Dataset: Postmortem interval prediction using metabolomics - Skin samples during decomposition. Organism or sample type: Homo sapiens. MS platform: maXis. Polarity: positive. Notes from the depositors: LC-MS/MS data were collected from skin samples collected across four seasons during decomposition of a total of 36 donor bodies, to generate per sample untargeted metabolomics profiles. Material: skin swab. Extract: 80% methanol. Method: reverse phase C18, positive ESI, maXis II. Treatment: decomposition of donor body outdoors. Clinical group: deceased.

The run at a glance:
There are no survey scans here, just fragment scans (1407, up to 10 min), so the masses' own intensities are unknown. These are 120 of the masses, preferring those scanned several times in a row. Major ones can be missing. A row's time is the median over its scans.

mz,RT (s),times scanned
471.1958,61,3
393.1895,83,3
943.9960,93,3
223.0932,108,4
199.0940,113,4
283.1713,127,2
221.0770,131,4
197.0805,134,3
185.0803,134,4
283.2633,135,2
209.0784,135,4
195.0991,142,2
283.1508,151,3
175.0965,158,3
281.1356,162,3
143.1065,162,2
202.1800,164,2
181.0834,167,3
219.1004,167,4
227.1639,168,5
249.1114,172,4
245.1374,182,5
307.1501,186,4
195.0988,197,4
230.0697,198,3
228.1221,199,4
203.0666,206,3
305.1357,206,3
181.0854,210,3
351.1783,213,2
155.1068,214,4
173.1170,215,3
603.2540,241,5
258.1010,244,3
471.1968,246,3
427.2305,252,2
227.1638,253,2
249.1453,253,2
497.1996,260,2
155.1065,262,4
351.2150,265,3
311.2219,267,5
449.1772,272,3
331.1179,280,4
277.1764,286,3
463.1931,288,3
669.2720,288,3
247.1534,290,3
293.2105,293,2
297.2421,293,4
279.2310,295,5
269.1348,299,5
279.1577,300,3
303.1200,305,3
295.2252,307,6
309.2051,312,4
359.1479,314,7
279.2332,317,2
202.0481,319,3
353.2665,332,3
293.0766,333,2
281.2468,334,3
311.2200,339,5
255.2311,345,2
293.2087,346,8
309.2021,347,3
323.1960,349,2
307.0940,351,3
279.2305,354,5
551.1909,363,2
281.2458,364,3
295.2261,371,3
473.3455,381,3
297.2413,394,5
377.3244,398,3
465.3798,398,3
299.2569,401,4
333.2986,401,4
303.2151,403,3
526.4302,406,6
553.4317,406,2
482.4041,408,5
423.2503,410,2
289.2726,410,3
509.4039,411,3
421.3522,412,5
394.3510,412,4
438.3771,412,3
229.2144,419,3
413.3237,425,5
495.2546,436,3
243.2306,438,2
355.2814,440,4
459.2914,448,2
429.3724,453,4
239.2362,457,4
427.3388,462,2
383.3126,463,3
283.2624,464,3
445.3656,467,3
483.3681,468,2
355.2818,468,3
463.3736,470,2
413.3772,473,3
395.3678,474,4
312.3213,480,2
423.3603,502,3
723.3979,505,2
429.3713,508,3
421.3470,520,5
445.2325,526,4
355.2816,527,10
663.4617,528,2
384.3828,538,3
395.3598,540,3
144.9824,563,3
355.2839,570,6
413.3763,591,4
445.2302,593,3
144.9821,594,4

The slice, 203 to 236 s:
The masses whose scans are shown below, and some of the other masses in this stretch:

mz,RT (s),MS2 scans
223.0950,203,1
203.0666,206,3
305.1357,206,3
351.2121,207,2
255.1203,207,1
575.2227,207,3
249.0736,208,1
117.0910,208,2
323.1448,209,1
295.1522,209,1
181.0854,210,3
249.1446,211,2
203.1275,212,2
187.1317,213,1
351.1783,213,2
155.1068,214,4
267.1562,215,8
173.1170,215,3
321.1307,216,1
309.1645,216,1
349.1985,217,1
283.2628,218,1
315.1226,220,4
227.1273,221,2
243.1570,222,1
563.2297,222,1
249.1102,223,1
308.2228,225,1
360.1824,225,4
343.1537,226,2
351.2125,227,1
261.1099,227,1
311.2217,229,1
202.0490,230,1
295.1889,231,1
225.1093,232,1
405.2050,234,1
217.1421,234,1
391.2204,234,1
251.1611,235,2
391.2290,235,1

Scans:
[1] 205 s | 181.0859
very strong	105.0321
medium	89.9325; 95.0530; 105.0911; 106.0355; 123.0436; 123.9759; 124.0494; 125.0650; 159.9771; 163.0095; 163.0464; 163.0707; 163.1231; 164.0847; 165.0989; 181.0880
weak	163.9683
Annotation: Likely formula C10H12O3 ([M+H]+, ion C10H13O3+). Estimated probability 0.74.
Structure candidates for C10H12O3 [M+H]+, most likely first:
- 2-hydroxypropyl benzoate, CC(O)COC(=O)c1ccccc1: 0.38
- 6-prop-1-en-2-yloxycyclohexa-1,5-diene-1-carboxylic acid, C=C(C)OC1=CCCC=C1C(=O)O: 0.04
- not listed: 0.58
Fragment ions:
- 105.0321 C7H5O+
- 123.0436 C7H7O2+
- 181.0880 precursor

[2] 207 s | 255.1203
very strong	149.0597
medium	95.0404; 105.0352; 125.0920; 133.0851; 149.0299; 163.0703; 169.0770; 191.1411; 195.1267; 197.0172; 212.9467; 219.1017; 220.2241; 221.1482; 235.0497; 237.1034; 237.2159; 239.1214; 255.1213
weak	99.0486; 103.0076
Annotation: Ion formula probably C13H19O5+. A better scan would help confirm this. Estimated probability 0.79.
Fragment ions:
- 105.0352 C7H5O+
- 133.0851 C6H13O3+
- 149.0597 C9H9O2+
- 219.1017 C13H15O3+
- 255.1213 precursor

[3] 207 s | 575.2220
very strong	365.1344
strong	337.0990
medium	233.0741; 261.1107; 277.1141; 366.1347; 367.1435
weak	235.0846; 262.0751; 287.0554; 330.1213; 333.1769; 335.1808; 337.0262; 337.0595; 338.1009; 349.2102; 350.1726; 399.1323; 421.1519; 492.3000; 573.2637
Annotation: Likely formula C31H36O9 ([M+Na]+, ion C31H36NaO9+). A better scan would help confirm this. Estimated probability 0.74.
Fragment ions:
- 365.1344 C20H22NaO5+

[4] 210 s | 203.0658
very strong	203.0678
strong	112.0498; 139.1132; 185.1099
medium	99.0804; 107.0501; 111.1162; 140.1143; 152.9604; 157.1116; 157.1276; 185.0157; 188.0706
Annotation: Comes out with scan 1, and the two masses fit one molecule, C10H12O3, as [M+H]+ there and [M+Na]+ here. So this ion is probably C10H12NaO3+.

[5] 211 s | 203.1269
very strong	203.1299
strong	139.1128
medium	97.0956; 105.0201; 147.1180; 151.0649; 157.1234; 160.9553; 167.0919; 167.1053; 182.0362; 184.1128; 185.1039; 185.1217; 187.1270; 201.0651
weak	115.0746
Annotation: Ion formula probably C10H19O4+.

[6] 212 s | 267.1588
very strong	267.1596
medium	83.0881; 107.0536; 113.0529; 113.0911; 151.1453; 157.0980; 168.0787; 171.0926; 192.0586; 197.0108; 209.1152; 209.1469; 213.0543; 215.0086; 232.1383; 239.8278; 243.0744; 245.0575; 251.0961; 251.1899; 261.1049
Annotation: Ion formula probably C15H23O4+. A better scan would help confirm this.

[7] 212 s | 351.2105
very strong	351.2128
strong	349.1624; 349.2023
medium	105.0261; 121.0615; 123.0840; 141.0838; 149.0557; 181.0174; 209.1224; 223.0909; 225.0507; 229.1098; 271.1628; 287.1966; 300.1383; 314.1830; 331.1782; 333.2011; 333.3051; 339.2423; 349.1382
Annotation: Ion formula probably C18H32NaO5+. Another ion of the same compound would help confirm this.

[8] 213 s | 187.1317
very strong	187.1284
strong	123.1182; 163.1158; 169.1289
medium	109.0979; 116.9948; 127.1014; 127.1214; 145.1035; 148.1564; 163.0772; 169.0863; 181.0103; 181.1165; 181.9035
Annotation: Small ions: 127.1214 C7H15N2+. No confident formula. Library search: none.

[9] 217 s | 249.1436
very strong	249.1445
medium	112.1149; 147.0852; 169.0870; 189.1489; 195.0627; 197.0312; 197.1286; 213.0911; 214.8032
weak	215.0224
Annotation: Ion formula probably C13H22NaO3+. Another ion of the same compound would help confirm this.

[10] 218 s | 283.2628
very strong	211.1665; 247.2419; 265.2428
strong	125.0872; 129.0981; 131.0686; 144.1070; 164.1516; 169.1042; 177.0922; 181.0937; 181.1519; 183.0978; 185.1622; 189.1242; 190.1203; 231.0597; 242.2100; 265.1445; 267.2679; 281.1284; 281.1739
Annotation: Ion formula probably C18H35O2+. Much of the strong signal is not assigned to this ion.

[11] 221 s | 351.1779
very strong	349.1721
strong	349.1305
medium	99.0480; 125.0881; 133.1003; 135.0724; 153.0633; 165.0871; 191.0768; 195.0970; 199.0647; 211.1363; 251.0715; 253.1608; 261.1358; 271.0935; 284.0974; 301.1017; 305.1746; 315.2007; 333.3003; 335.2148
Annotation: Losses from the precursor: HCl to 315.2007, CH2O2 to 305.1746. No confident formula. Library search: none.

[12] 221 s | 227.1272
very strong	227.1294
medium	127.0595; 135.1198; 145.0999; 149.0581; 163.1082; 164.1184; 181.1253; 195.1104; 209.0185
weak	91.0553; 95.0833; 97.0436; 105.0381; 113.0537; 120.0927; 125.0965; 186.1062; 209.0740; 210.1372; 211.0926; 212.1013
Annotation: Ion formula probably C12H19O4+.

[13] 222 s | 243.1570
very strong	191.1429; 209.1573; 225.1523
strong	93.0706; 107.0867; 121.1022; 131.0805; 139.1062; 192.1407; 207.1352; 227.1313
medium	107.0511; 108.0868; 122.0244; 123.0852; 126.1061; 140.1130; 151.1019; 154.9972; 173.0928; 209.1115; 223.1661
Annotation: Ion formula probably C13H23O4+. A better scan would help confirm this. Much of the strong signal is not assigned to this ion.

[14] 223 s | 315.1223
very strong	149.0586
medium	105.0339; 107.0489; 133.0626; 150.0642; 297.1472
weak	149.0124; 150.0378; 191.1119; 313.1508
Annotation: [M+H]+ of C18H18O5, probably Diethylene glycol dibenzoate, O=C(OCCOCCOC(=O)c1ccccc1)c1ccccc1. Estimated probability 0.84. Likely class: Benzene and substituted derivatives. A better scan would help confirm this.
Structure candidates for C18H18O5 [M+H]+, most likely first:
- Diethylene glycol dibenzoate, O=C(OCCOCCOC(=O)c1ccccc1)c1ccccc1: 0.84
- not listed: 0.16
Fragment ions:
- 105.0339 C7H5O+ benzoyl
- 107.0489 C7H7O+ (*C(=O)c1ccccc1)
- 149.0586 C9H9O2+ (*CCOC(=O)c1ccccc1)

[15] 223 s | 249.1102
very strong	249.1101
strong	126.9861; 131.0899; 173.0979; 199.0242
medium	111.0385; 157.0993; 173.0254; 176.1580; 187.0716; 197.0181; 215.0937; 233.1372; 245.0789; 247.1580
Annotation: Ion formula probably C12H18NaO4+. Another ion of the same compound would help confirm this.

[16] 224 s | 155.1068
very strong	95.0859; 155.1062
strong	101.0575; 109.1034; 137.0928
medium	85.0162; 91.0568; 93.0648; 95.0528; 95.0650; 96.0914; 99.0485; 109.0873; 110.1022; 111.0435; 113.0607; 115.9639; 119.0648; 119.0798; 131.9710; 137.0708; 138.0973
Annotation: Ion formula C9H15O2+; adduct and structure open.

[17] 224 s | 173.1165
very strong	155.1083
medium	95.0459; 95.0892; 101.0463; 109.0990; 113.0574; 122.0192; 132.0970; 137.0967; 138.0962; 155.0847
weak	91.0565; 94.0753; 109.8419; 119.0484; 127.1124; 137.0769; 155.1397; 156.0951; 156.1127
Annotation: Likely formula C9H16O3 ([M+H]+, ion C9H17O3+). A better scan would help confirm this. Estimated probability 0.86.
Structure candidates for C9H16O3 [M+H]+, most likely first:
- 4-oxononanoic acid, CCCCCC(=O)CCC(=O)O: 0.16
- 6-(2-hydroxybutyl)oxan-2-one, CCC(O)CC1CCCC(=O)O1: 0.05
- not listed: 0.79
Fragment ions:
- 137.0967 C9H13O+
- 155.1083 C9H15O2+

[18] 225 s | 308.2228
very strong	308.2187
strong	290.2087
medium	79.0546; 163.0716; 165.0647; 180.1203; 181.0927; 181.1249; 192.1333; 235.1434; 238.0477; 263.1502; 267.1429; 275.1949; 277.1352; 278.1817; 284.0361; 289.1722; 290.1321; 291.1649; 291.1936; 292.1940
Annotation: Ion formula probably C18H30NO3+.

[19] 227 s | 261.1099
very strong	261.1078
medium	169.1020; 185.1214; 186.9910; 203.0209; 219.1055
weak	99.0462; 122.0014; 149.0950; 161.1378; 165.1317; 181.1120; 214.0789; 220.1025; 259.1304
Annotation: Ion formula C13H18NaO4+; adduct and structure open. Another ion of the same compound would help confirm this.

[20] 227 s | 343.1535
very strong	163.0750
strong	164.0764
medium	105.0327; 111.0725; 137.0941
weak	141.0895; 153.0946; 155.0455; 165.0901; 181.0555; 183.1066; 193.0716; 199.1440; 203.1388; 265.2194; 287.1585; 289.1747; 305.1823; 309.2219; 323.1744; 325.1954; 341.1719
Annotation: Tentatively Di(propylene glycol) dibenzoate, CC(COCC(C)OC(=O)c1ccccc1)OC(=O)c1ccccc1 (C20H22O5, [M+H]+). Estimated probability 0.60.
Structure candidates for C20H22O5 [M+H]+, most likely first:
- Di(propylene glycol) dibenzoate, CC(COCC(C)OC(=O)c1ccccc1)OC(=O)c1ccccc1: 0.60
- 2-(2-benzoyloxypropoxy)propyl benzoate, CC(COC(=O)c1ccccc1)OCC(C)OC(=O)c1ccccc1: 0.08
- 3-(3-benzoyloxypropoxy)propyl benzoate, O=C(OCCCOCCCOC(=O)c1ccccc1)c1ccccc1: 0.05
- not listed: 0.27
Fragment ions:
- 105.0327 C7H5O+
- 163.0750 C10H11O2+

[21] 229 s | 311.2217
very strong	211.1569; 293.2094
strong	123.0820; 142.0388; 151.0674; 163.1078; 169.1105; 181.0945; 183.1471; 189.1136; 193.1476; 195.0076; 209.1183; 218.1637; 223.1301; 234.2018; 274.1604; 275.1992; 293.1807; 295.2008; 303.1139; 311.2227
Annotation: Ion formula probably C18H31O4+. A better scan would help confirm this. Much of the strong signal is not assigned to this ion.

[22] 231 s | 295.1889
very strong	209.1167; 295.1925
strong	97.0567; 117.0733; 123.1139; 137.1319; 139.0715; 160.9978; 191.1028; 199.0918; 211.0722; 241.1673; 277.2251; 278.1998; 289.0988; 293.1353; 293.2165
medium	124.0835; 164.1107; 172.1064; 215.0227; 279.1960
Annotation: Ion formula probably C17H27O4+. A better scan would help confirm this. Much of the strong signal is not assigned to this ion.

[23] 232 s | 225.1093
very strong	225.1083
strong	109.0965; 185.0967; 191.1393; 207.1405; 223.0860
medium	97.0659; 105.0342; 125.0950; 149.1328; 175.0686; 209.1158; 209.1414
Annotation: Ion formula C10H18NaO4+; adduct and structure open. Another ion of the same compound would help confirm this.

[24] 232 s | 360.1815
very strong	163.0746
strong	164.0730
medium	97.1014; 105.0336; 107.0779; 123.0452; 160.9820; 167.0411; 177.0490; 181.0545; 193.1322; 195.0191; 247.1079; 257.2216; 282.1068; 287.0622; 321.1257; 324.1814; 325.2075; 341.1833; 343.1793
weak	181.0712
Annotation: [M+NH4]+ of C20H22O5; probably Di(propylene glycol) dibenzoate, CC(COCC(C)OC(=O)c1ccccc1)OC(=O)c1ccccc1 or a near isomer. Estimated probability 0.78. Likely class: Benzene and substituted derivatives. A better scan would help confirm this.
Structure candidates for C20H22O5 [M+NH4]+, most likely first:
- Di(propylene glycol) dibenzoate, CC(COCC(C)OC(=O)c1ccccc1)OC(=O)c1ccccc1: 0.46
- 2-(2-benzoyloxypropoxy)propyl benzoate, CC(COC(=O)c1ccccc1)OCC(C)OC(=O)c1ccccc1: 0.19
- 2-(1-benzoyloxypropan-2-yloxy)propyl benzoate, CC(COC(=O)c1ccccc1)OC(C)COC(=O)c1ccccc1: 0.09
- 3-(3-benzoyloxypropoxy)propyl benzoate, O=C(OCCCOCCCOC(=O)c1ccccc1)c1ccccc1: 0.08
- not listed: 0.18
Fragment ions:
- 97.1014 C7H13+
- 105.0336 C7H5O+
- 123.0452 C7H7O2+
- 163.0746 C10H11O2+

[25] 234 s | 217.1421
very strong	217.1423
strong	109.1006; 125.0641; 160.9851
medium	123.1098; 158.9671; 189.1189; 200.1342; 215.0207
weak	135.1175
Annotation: Ion formula C11H21O4+; adduct and structure open. A better scan would help confirm this.

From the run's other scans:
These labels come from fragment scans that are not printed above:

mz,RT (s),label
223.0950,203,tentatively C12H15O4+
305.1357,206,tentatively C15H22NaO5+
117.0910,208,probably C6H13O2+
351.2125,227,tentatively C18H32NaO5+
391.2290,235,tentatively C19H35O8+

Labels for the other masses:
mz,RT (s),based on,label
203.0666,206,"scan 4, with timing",probably [M+Na]+ of the molecule that gives 181.0854 (C10H12O3)
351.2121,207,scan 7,tentatively C18H32NaO5+
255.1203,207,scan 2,tentatively C13H19O5+
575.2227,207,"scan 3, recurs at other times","probably C31H36O9 [M+Na]+ (perhaps background, or a peak's tail)"
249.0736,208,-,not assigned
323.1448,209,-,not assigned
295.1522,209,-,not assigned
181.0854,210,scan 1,probably C10H12O3 [M+H]+
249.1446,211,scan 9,tentatively C13H22NaO3+
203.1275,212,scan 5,tentatively C10H19O4+
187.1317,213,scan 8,not assigned
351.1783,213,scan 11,not assigned
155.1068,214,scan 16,probably C9H15O2+
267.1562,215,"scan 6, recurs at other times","tentatively C15H23O4+ (perhaps background, or a peak's tail)"
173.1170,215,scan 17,probably C9H16O3 [M+H]+
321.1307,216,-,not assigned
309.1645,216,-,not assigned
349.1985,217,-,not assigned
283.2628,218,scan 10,tentatively C18H35O2+ (the spectrum may be mixed)
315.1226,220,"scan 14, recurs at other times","likely Diethylene glycol dibenzoate, C18H18O5 [M+H]+, usually a lab contaminant (perhaps background, or a peak's tail)"
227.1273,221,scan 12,tentatively C12H19O4+
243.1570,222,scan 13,tentatively C13H23O4+ (the spectrum may be mixed)
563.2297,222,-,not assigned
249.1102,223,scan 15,tentatively C12H18NaO4+
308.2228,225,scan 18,tentatively C18H30NO3+
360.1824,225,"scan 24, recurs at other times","likely Di(propylene glycol) dibenzoate or an isomer, C20H22O5 [M+NH4]+, usually a lab contaminant (perhaps background, or a peak's tail)"
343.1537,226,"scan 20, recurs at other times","tentatively Di(propylene glycol) dibenzoate, C20H22O5 [M+H]+, usually a lab contaminant (perhaps background, or a peak's tail)"
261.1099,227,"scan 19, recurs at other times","probably C13H18NaO4+ (perhaps background, or a peak's tail)"
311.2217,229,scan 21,tentatively C18H31O4+ (the spectrum may be mixed)
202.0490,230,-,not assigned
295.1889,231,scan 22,tentatively C17H27O4+ (the spectrum may be mixed)
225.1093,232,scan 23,probably C10H18NaO4+
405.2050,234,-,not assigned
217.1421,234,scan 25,probably C11H21O4+
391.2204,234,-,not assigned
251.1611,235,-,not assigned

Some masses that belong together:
- At 210 s, 2 masses probably come from one molecule, C10H12O3: 181.0854 [M+H]+ and 203.0666 [M+Na]+.